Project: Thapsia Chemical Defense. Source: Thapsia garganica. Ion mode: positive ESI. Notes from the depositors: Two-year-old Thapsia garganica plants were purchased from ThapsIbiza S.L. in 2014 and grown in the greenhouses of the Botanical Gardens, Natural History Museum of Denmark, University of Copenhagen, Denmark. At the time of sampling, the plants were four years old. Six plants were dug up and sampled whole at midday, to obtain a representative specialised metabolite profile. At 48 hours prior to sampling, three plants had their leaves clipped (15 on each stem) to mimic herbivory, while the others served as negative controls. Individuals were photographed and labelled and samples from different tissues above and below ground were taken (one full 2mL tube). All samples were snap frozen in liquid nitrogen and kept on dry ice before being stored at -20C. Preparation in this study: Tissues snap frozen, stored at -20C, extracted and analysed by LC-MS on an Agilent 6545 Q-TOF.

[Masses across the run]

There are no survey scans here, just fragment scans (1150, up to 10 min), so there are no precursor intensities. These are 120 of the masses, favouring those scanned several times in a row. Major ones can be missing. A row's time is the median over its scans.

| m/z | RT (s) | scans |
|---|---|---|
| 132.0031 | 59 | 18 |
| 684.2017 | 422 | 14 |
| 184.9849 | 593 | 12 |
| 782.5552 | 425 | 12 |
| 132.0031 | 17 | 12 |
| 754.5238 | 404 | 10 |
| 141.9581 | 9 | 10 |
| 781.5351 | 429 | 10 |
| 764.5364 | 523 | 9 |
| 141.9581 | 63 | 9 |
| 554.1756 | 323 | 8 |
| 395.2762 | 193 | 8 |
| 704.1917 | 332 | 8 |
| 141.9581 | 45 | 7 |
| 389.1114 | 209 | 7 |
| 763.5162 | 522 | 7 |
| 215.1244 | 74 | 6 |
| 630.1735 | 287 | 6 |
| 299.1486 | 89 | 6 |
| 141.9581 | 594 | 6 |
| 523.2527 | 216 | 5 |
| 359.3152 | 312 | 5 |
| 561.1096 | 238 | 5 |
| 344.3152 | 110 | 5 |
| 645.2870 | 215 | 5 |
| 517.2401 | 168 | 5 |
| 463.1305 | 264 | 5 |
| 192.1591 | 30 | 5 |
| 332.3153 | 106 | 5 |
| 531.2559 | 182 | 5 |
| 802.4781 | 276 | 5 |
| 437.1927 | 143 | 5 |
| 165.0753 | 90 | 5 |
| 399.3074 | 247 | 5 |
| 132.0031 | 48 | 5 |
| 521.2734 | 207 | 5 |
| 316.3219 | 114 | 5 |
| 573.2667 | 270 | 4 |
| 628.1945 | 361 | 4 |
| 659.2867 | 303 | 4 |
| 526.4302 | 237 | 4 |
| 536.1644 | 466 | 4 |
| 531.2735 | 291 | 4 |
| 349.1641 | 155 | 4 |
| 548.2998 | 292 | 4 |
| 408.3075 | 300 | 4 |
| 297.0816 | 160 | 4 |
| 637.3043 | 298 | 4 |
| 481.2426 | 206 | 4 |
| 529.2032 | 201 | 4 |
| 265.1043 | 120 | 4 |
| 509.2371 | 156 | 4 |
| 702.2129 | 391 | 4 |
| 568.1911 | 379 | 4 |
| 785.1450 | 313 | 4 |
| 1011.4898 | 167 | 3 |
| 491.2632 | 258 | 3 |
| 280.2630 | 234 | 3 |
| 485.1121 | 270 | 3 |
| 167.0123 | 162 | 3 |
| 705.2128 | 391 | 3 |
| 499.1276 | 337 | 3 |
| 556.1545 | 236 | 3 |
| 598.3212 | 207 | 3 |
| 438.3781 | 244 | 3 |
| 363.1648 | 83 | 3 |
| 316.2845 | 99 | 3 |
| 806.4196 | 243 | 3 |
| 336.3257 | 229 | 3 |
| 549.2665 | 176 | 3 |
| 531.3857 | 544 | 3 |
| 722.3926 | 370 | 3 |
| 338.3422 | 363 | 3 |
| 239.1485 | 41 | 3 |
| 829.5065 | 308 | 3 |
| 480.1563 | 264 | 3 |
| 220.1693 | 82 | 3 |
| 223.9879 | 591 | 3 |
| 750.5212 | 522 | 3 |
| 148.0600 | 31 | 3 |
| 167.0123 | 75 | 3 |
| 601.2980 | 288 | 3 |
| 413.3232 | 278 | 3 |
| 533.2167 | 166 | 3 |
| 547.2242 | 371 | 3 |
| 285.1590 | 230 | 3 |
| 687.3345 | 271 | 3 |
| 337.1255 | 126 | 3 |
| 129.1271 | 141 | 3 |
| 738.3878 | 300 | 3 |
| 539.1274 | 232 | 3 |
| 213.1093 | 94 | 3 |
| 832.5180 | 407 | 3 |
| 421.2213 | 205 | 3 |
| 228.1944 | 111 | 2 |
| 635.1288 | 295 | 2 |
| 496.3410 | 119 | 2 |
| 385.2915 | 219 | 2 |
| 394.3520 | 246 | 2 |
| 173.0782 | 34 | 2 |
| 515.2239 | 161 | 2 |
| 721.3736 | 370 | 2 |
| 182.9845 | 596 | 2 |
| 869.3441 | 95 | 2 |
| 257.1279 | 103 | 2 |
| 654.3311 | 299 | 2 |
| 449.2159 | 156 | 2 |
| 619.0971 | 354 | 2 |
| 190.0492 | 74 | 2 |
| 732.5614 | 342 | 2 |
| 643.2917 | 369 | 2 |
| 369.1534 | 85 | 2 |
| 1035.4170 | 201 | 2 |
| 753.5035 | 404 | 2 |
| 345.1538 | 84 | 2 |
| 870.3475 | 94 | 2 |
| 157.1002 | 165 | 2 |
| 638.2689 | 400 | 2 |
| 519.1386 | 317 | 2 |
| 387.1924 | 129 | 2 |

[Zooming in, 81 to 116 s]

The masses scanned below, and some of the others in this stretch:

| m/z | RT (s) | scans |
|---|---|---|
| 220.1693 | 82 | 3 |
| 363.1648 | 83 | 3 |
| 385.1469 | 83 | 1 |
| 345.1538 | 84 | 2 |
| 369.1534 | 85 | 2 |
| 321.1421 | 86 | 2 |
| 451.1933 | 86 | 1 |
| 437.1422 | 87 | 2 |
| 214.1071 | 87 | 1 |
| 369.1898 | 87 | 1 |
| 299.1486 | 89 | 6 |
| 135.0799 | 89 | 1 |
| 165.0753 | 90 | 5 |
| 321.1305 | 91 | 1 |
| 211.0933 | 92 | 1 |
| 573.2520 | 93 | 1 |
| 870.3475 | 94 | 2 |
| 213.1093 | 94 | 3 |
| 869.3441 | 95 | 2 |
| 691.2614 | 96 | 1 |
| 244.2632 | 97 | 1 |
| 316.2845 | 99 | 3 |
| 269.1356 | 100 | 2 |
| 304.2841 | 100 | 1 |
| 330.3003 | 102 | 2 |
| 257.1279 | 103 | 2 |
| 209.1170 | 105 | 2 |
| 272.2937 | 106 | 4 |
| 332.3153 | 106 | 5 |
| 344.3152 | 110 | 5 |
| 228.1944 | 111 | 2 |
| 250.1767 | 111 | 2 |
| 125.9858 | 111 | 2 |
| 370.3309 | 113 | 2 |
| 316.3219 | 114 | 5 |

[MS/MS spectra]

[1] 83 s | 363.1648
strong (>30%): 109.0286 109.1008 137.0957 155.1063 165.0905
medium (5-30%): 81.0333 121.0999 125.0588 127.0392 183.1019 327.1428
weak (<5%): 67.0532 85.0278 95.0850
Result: The ion is C16H27O9+. Confidence 0.98.
Annotated peaks:
327.1428 = C16H23O7+ loss of 2 H2O
183.1019 = C10H15O3+
165.0905 = C10H13O2+
155.1063 = C9H15O2+
137.0957 = C9H13O+
127.0392 = C6H7O3+
125.0588 = C7H9O2+
121.0999 = C9H13+
109.1008 = C8H13+
109.0286 = C6H5O2+
95.0850 = C7H11+
85.0278 = C4H5O2+
81.0333 = C5H5O+
67.0532 = C5H7+

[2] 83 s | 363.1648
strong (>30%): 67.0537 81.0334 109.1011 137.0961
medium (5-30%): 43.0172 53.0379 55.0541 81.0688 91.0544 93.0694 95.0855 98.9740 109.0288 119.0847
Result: Likely formula C16H26O9 ([M+H]+, ion C16H27O9+). Confidence 0.94.
Annotated peaks:
137.0961 = C9H13O+
119.0847 = C9H11+
109.1011 = C8H13+
109.0288 = C6H5O2+
95.0855 = C7H11+
93.0694 = C7H9+
91.0544 = C7H7+
81.0688 = C6H9+
81.0334 = C5H5O+
67.0537 = C5H7+
55.0541 = C4H7+
53.0379 = C4H5+
43.0172 = C2H3O+

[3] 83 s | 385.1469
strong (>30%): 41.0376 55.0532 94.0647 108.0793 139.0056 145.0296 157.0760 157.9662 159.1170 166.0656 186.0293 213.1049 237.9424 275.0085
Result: Appears at about the same time as scan 2, and the two masses fit one molecule, C16H26O9, as [M+H]+ there and [M+Na]+ here. That would make the ion C16H26NaO9+.

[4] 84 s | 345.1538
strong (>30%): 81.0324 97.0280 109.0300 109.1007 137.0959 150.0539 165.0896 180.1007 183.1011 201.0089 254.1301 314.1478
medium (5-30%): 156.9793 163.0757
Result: Tentative composition C16H25O8+.

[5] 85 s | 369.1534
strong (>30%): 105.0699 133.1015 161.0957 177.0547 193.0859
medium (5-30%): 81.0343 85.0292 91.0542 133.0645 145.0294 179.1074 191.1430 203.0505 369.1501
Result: Likely formula C18H24O8 ([M+H]+, ion C18H25O8+). Confidence 0.71.
Annotated peaks:
369.1501 = C18H25O8+ precursor
193.0859 = C11H13O3+
191.1430 = C13H19O+
179.1074 = C11H15O2+
177.0547 = C10H9O3+
161.0957 = C11H13O+
133.1015 = C10H13+
133.0645 = C9H9O+
105.0699 = C8H9+
91.0542 = C7H7+
85.0292 = C4H5O2+
81.0343 = C5H5O+

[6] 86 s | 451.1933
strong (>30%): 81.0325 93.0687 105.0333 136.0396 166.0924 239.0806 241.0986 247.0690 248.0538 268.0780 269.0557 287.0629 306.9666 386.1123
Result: Not annotated.

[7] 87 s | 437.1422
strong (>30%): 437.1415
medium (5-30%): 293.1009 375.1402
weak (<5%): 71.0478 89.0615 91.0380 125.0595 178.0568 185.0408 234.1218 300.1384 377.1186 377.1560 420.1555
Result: Tentative composition C19H26NaO10+. Confidence 0.57.
Annotated peaks:
437.1415 = C19H26NaO10+ precursor
377.1186 = C17H22NaO8+ loss of C2H4O2
375.1402 = C18H24NaO7+ loss of CH2O3
185.0408 = C6H10NaO5+
125.0595 = C7H9O2+
91.0380 = C3H7O3+

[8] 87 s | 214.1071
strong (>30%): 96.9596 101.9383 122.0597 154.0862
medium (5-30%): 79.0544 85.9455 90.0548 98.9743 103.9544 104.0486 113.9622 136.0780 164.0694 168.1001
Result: Tentative composition C10H16NO4+. Much of the strong signal is not assigned to this ion.

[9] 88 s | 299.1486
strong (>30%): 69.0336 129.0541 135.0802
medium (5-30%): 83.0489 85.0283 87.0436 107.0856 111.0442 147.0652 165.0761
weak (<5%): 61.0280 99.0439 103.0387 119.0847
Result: Likely formula C15H22O6 ([M+H]+, ion C15H23O6+). Confidence 0.98.
Annotated peaks:
165.0761 = C6H13O5+
147.0652 = C6H11O4+
135.0802 = C9H11O+
129.0541 = C6H9O3+
119.0847 = C9H11+
111.0442 = C6H7O2+
107.0856 = C8H11+
103.0387 = C4H7O3+
99.0439 = C5H7O2+
87.0436 = C4H7O2+
85.0283 = C4H5O2+
83.0489 = C5H7O+
69.0336 = C4H5O+
61.0280 = C2H5O2+
Ranked candidates for C15H22O6 [M+H]+:
Cc1ccc(C2OCC(O)C(C(O)C(O)CO)O2)cc1C, p=14%
Cc1ccc(C2OC(CO)C(O)C(C(O)CO)O2)cc1C, p=11%
Cc1ccc(C2OCC(O)C(C(O)C(O)CO)O2)c(C)c1, p=5%
other, p=70%

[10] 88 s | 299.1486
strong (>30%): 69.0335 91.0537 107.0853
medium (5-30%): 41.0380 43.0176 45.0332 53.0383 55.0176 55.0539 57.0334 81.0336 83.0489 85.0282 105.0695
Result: Likely formula C15H22O6 ([M+H]+, ion C15H23O6+). Confidence 0.98.
Annotated peaks:
107.0853 = C8H11+
105.0695 = C8H9+
91.0537 = C7H7+
85.0282 = C4H5O2+
83.0489 = C5H7O+
81.0336 = C5H5O+
69.0335 = C4H5O+
57.0334 = C3H5O+
55.0539 = C4H7+
55.0176 = C3H3O+
53.0383 = C4H5+
45.0332 = C2H5O+
43.0176 = C2H3O+
41.0380 = C3H5+

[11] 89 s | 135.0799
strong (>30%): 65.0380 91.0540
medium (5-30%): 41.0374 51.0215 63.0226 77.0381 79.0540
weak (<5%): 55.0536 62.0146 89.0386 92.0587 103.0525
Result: Tentative composition C9H11O+. Confidence 0.83.
Annotated peaks:
91.0540 = C7H7+ loss of C2H4O
79.0540 = C6H7+ loss of C3H4O
77.0381 = C6H5+ loss of C3H6O
65.0380 = C5H5+ loss of C4H6O
63.0226 = C5H3+ loss of C4H8O
41.0374 = C3H5+ loss of C6H6O

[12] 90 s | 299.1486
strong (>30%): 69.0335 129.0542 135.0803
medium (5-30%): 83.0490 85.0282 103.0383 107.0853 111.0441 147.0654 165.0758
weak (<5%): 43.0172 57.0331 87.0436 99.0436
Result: Likely formula C15H22O6 ([M+H]+, ion C15H23O6+). Confidence 0.98.
Annotated peaks:
165.0758 = C6H13O5+
147.0654 = C6H11O4+
135.0803 = C9H11O+
129.0542 = C6H9O3+
111.0441 = C6H7O2+
107.0853 = C8H11+
103.0383 = C4H7O3+
99.0436 = C5H7O2+
87.0436 = C4H7O2+
85.0282 = C4H5O2+
83.0490 = C5H7O+
69.0335 = C4H5O+
Ranked candidates for C15H22O6 [M+H]+:
Cc1ccc(C2OCC(O)C(C(O)C(O)CO)O2)cc1C, p=14%
Cc1ccc(C2OC(CO)C(O)C(C(O)CO)O2)cc1C, p=11%
Cc1ccc(C2OCC(O)C(C(O)C(O)CO)O2)c(C)c1, p=5%
other, p=70%

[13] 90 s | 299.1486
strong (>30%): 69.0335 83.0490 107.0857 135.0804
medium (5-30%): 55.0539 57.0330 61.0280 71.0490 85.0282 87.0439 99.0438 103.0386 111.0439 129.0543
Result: Likely formula C15H22O6 ([M+H]+, ion C15H23O6+). Confidence 0.97.
Annotated peaks:
135.0804 = C9H11O+
129.0543 = C6H9O3+
111.0439 = C6H7O2+
107.0857 = C8H11+
103.0386 = C4H7O3+
99.0438 = C5H7O2+
87.0439 = C4H7O2+
85.0282 = C4H5O2+
83.0490 = C5H7O+
71.0490 = C4H7O+
69.0335 = C4H5O+
61.0280 = C2H5O2+
57.0330 = C3H5O+
55.0539 = C4H7+
Ranked candidates for C15H22O6 [M+H]+:
Cc1ccc(C2OCC(O)C(C(O)C(O)CO)O2)cc1C, p=14%
Cc1ccc(C2OC(CO)C(O)C(C(O)CO)O2)cc1C, p=11%
Cc1ccc(C2OCC(O)C(C(O)C(O)CO)O2)c(C)c1, p=5%
other, p=70%

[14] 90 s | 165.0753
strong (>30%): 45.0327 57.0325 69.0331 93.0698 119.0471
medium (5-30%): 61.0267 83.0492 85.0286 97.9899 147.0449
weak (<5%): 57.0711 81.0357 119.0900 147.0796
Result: The ion is C6H13O5+. Confidence 0.99.
Annotated peaks:
85.0286 = C4H5O2+
83.0492 = C5H7O+
69.0331 = C4H5O+
57.0325 = C3H5O+
45.0327 = C2H5O+
Ranked candidates for C6H12O5 [M+H]+:
2-methyloxane-2,3,4,5-tetrol, CC1(O)OCC(O)C(O)C1O, p=8%
Rhamnose, CC1OC(O)C(O)C(O)C1O, p=6%
2-[(1R)-1,2-dihydroxyethyl]oxolane-3,4-diol, OCC(O)C1OCC(O)C1O, p=6%
other, p=80%

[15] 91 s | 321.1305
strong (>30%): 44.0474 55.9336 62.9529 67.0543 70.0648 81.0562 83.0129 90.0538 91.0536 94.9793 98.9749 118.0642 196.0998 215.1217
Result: Comes out with scan 9, and together they fit one molecule, C15H22O6, as [M+H]+ there and [M+Na]+ here. From this scan alone: Candidate ion formulas, none certain: C13H25N2O3S2+ 0.09. By mass alone: 91.0536 C7H7+, 90.0538 C3H8NO2+, 83.0129 C4H3O2+, 70.0648 C4H8N+, 67.0543 C5H7+. Commonly read as 91.0536 (benzyl or tropylium), 70.0648 (proline immonium), though other structures fit.

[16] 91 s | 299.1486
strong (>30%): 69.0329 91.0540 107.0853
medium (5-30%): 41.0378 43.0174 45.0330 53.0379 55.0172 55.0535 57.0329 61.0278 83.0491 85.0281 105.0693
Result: Likely formula C15H22O6 ([M+H]+, ion C15H23O6+). Confidence 0.98.
Annotated peaks:
107.0853 = C8H11+
105.0693 = C8H9+
91.0540 = C7H7+
85.0281 = C4H5O2+
83.0491 = C5H7O+
69.0329 = C4H5O+
61.0278 = C2H5O2+
57.0329 = C3H5O+
55.0535 = C4H7+
55.0172 = C3H3O+
53.0379 = C4H5+
45.0330 = C2H5O+
43.0174 = C2H3O+
41.0378 = C3H5+

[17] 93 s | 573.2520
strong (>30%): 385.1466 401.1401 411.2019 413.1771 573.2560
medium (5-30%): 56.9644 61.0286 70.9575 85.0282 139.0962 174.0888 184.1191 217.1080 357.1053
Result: By mass alone: 85.0282 C4H5O2+, 61.0286 C2H5O2+.

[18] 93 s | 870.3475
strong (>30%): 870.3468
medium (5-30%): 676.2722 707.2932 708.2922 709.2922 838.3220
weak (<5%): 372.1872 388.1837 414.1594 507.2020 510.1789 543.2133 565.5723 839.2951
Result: Likely formula C42H52N4O16 ([M+H]+, ion C42H53N4O16+). What was isolated is the M+1 isotope of that ion. Confidence 0.75.

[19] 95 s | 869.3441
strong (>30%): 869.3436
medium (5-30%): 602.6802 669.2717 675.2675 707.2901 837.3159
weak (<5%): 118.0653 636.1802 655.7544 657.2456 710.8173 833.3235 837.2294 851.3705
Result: Likely formula C42H52N4O16 ([M+H]+, ion C42H53N4O16+). Confidence 0.86. Likely class: Tetrapyrroles and derivatives. A better scan would help confirm this.
Annotated peaks:
869.3436 = C42H53N4O16+ precursor
837.3159 = C41H49N4O15+ loss of CH4O
833.3235 = C42H49N4O14+ loss of 2 H2O
636.1802 = C31H30N3O12+
118.0653 = C8H8N+

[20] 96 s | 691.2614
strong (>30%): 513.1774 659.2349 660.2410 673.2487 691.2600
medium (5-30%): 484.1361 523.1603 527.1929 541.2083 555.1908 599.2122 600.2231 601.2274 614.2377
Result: Candidate ion formulas, none certain: C38H40N2NaO9+ 0.53; C35H39N4O11+ 0.19. The first would be C38H40N2O9 as [M+Na]+. Assuming C38H40N2NaO9+: assigned product ions: 673.2487 C38H38N2NaO8+, 659.2349 C37H36N2NaO8+, 601.2274 C35H34N2NaO6+, 527.1929 C32H28N2NaO4+, 513.1774 C31H26N2NaO4+. Losses from the precursor: H2O to 673.2487, CH4O to 659.2349.

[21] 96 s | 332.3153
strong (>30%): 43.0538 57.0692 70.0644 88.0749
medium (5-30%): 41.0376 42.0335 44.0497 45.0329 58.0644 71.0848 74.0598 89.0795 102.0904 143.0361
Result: The ion is C19H42NO3+. Confidence 1.00. Likely class: Organonitrogen compounds.
Annotated peaks:
102.0904 = C5H12NO+
88.0749 = C4H10NO+
74.0598 = C3H8NO+
71.0848 = C5H11+
70.0644 = C4H8N+
58.0644 = C3H8N+
57.0692 = C4H9+
45.0329 = C2H5O+
44.0497 = C2H6N+
43.0538 = C3H7+
42.0335 = C2H4N+
41.0376 = C3H5+

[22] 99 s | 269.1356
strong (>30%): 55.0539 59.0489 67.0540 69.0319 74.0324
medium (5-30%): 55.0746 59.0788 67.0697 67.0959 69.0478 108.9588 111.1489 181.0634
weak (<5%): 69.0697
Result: By mass alone: 67.0540 C5H7+, 59.0489 C3H7O+, 55.0539 C4H7+.

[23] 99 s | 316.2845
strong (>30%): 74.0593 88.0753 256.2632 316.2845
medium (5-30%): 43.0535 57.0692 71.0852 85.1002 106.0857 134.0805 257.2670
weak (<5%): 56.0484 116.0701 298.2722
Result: Likely formula C18H37NO3 ([M+H]+, ion C18H38NO3+). Confidence 0.74.
Annotated peaks:
316.2845 = C18H38NO3+ precursor
256.2632 = C16H34NO+ loss of C2H4O2
134.0805 = C5H12NO3+
106.0857 = C4H12NO2+
88.0753 = C4H10NO+
85.1002 = C6H13+
74.0593 = C3H8NO+
71.0852 = C5H11+
57.0692 = C4H9+
43.0535 = C3H7+

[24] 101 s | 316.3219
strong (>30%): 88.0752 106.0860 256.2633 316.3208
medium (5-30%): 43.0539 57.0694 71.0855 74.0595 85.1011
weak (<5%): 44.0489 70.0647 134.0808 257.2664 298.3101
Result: Likely formula C19H41NO2 ([M+H]+, ion C19H42NO2+). Confidence 0.86.
Annotated peaks:
316.3208 = C19H42NO2+ precursor
256.2633 = C16H34NO+ loss of C3H8O
106.0860 = C4H12NO2+
88.0752 = C4H10NO+
85.1011 = C6H13+
74.0595 = C3H8NO+
71.0855 = C5H11+
70.0647 = C4H8N+
57.0694 = C4H9+
43.0539 = C3H7+

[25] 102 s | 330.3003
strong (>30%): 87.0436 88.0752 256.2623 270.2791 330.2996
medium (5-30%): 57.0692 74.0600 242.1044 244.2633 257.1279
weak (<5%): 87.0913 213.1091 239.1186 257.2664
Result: The ion is C19H40NO3+. Confidence 0.98.
Annotated peaks:
330.2996 = C19H40NO3+ precursor
270.2791 = C17H36NO+ loss of C2H4O2
256.2623 = C16H34NO+ loss of C3H6O2
244.2633 = C15H34NO+ loss of C4H6O2
88.0752 = C4H10NO+
87.0436 = C4H7O2+
74.0600 = C3H8NO+
57.0692 = C4H9+
Ranked candidates for C19H39NO3 [M+H]+:
CCCCCCCCCCCCCN(CCO)CCOC(C)=O (in silico), p=14%
other, p=86%

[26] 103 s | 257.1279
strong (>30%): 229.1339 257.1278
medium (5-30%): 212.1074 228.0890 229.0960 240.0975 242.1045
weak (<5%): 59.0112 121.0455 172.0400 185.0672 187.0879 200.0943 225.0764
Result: The ion is C15H17N2O2+. Confidence 0.98.
Annotated peaks:
257.1278 = C15H17N2O2+ precursor
242.1045 = C14H14N2O2+•
229.1339 = C14H17N2O+ loss of CO
229.0960 = C13H13N2O2+ loss of C2H4
228.0890 = C13H12N2O2+•
225.0764 = C14H11NO2+•
212.1074 = C14H14NO+ loss of CH3NO
200.0943 = C12H12N2O+•
172.0400 = C10H6NO2+ loss of C5H11N

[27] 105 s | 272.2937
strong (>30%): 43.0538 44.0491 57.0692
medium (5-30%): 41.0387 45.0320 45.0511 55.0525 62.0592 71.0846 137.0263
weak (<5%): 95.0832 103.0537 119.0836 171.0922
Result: Likely formula C17H37NO ([M+H]+, ion C17H38NO+). Confidence 0.92.
Annotated peaks:
71.0846 = C5H11+
62.0592 = C2H8NO+
57.0692 = C4H9+
44.0491 = C2H6N+
43.0538 = C3H7+
41.0387 = C3H5+
Ranked candidates for C17H37NO [M+H]+:
CCCCCCCCCCCCCC(C)NCCO (in silico), p=10%
other, p=90%

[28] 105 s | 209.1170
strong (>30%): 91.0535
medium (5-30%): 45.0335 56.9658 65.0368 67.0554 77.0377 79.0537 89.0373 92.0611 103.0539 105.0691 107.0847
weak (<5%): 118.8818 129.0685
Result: Likely formula C12H16O3 ([M+H]+, ion C12H17O3+). Confidence 0.97. Likely class: Benzene and substituted derivatives.
Annotated peaks:
129.0685 = C10H9+
107.0847 = C8H11+
105.0691 = C8H9+
103.0539 = C8H7+
91.0535 = C7H7+
89.0373 = C7H5+
79.0537 = C6H7+
77.0377 = C6H5+
45.0335 = C2H5O+

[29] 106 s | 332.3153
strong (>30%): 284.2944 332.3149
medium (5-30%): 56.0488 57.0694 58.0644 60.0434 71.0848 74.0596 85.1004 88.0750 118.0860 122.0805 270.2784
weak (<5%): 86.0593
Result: The ion is C19H42NO3+. Confidence 0.97. Likely class: Organonitrogen compounds.
Annotated peaks:
332.3149 = C19H42NO3+ precursor
284.2944 = C18H38NO+ loss of CH4O2
270.2784 = C17H36NO+ loss of C2H6O2
122.0805 = C4H12NO3+
118.0860 = C5H12NO2+
88.0750 = C4H10NO+
86.0593 = C4H8NO+
85.1004 = C6H13+
74.0596 = C3H8NO+
71.0848 = C5H11+
60.0434 = C2H6NO+
58.0644 = C3H8N+
57.0694 = C4H9+
56.0488 = C3H6N+
Ranked candidates for C19H42NO3 [M]+:
CCCCCCCCCCCCCCC[N+](O)(CCO)CCO (in silico), p=14%
other, p=86%

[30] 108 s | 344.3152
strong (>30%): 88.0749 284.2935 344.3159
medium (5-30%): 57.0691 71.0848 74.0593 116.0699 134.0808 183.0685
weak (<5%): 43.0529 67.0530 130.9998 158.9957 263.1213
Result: Likely formula C20H41NO3 ([M+H]+, ion C20H42NO3+). Confidence 0.87.
Annotated peaks:
344.3159 = C20H42NO3+ precursor
284.2935 = C18H38NO+ loss of C2H4O2
134.0808 = C5H12NO3+
116.0699 = C5H10NO2+
88.0749 = C4H10NO+
74.0593 = C3H8NO+
71.0848 = C5H11+
67.0530 = C5H7+
57.0691 = C4H9+
43.0529 = C3H7+

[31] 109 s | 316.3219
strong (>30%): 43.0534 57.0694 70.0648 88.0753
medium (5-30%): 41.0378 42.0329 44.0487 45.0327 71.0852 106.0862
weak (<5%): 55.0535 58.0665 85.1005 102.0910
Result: Likely formula C19H41NO2 ([M+H]+, ion C19H42NO2+). Confidence 0.94. Likely class: Organonitrogen compounds.
Annotated peaks:
106.0862 = C4H12NO2+
102.0910 = C5H12NO+
88.0753 = C4H10NO+
71.0852 = C5H11+
70.0648 = C4H8N+
57.0694 = C4H9+
45.0327 = C2H5O+
44.0487 = C2H6N+
43.0534 = C3H7+
42.0329 = C2H4N+
41.0378 = C3H5+
Ranked candidates for C19H41NO2 [M+H]+:
2-[2-hydroxyethyl(pentadecyl)amino]ethanol, CCCCCCCCCCCCCCCN(CCO)CCO, p=44%
2-[2-hydroxyethyl(13-methyltetradecyl)amino]ethanol, CC(C)CCCCCCCCCCCCN(CCO)CCO, p=4%
other, p=52%

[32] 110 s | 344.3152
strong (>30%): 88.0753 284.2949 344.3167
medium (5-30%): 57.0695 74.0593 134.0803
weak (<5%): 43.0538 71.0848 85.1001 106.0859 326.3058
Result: Likely formula C20H41NO3 ([M+H]+, ion C20H42NO3+). Confidence 0.92.
Annotated peaks:
344.3167 = C20H42NO3+ precursor
284.2949 = C18H38NO+ loss of C2H4O2
134.0803 = C5H12NO3+
88.0753 = C4H10NO+
85.1001 = C6H13+
74.0593 = C3H8NO+
71.0848 = C5H11+
57.0695 = C4H9+

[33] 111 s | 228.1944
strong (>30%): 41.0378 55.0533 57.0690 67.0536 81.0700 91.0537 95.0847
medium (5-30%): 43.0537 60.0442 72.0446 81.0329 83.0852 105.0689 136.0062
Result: Likely formula C13H25NO2 ([M+H]+, ion C13H26NO2+). Confidence 0.95.
Annotated peaks:
105.0689 = C8H9+
95.0847 = C7H11+
91.0537 = C7H7+
83.0852 = C6H11+
81.0700 = C6H9+
81.0329 = C5H5O+
72.0446 = C3H6NO+
67.0536 = C5H7+
60.0442 = C2H6NO+
57.0690 = C4H9+
55.0533 = C4H7+
43.0537 = C3H7+
41.0378 = C3H5+
Ranked candidates for C13H25NO2 [M+H]+:
13-oxotridecanamide, NC(=O)CCCCCCCCCCCC=O, p=10%
12-oxotridecanamide, CC(=O)CCCCCCCCCCC(N)=O, p=6%
other, p=84%

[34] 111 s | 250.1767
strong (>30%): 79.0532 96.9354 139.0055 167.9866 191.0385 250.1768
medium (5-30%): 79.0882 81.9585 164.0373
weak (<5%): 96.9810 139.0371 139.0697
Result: Appears at about the same time as scan 33, and together they fit one molecule, C13H25NO2, as [M+H]+ there and [M+Na]+ here. So this ion is probably C13H25NNaO2+.

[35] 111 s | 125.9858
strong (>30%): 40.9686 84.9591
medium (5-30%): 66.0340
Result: Likely inorganic or metal-containing ion. Confidence 0.80.

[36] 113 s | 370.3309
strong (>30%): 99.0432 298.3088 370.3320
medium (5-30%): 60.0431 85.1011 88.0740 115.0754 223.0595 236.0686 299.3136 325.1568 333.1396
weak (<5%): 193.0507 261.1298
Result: Tentative composition C22H44NO3+. Confidence 0.80.
Annotated peaks:
370.3320 = C22H44NO3+ precursor
298.3088 = C19H40NO+ loss of C3H4O2
115.0754 = C6H11O2+
99.0432 = C5H7O2+
85.1011 = C6H13+
60.0431 = C2H6NO+

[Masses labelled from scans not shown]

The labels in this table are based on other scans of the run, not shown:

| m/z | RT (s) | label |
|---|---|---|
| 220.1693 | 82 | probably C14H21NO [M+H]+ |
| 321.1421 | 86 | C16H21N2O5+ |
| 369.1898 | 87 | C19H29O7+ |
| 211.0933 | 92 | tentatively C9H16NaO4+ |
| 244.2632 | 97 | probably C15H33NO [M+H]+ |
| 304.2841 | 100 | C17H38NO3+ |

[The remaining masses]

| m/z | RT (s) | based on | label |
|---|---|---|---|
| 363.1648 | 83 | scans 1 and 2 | probably C16H26O9 [M+H]+ |
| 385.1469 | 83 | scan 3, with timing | probably [M+Na]+ of the molecule that gives 363.1648 (C16H26O9) |
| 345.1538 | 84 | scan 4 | tentatively C16H25O8+ |
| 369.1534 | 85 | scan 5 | probably C18H24O8 [M+H]+ |
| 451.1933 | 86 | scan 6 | not assigned |
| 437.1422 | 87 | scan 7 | tentatively C19H26NaO10+ |
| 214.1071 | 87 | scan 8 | tentatively C10H16NO4+ (the spectrum may be mixed) |
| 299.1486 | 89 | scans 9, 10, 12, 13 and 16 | probably C15H22O6 [M+H]+ |
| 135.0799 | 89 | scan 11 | tentatively C9H11O+ |
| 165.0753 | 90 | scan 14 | C6H13O5+ |
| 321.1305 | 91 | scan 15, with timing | probably [M+Na]+ of the molecule that gives 299.1486 (C15H22O6) |
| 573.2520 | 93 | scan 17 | not assigned |
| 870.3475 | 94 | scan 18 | perhaps an isotope peak of C42H53N4O16+ |
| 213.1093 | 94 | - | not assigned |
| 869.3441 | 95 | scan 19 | probably C42H52N4O16 [M+H]+ |
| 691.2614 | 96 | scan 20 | not assigned |
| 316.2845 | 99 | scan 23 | probably C18H37NO3 [M+H]+ |
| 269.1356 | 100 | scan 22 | not assigned |
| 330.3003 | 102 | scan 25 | C19H40NO3+ |
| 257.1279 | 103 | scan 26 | C15H17N2O2+ |
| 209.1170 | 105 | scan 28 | probably C12H16O3 [M+H]+ |
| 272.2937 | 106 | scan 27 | probably C17H37NO [M+H]+ |
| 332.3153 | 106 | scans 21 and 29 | C19H42NO3+ |
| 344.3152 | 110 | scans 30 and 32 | probably C20H41NO3 [M+H]+ |
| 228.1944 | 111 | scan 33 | probably C13H25NO2 [M+H]+ |
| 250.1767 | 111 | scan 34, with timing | probably [M+Na]+ of the molecule that gives 228.1944 (C13H25NO2) |
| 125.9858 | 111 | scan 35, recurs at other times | probably an inorganic or metal-containing ion (perhaps background, or a peak's tail) |
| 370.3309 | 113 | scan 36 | tentatively C22H44NO3+ |
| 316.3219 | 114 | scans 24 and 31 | probably C19H41NO2 [M+H]+ |

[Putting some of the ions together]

- At 83 s, 2 masses probably come from one molecule, C16H26O9: 363.1648 [M+H]+ and 385.1469 [M+Na]+.
- At 89 s, 2 masses probably come from one molecule, C15H22O6: 299.1486 [M+H]+ and 321.1305 [M+Na]+.
- At 111 s, 2 masses probably come from one molecule, C13H25NO2: 228.1944 [M+H]+ and 250.1767 [M+Na]+.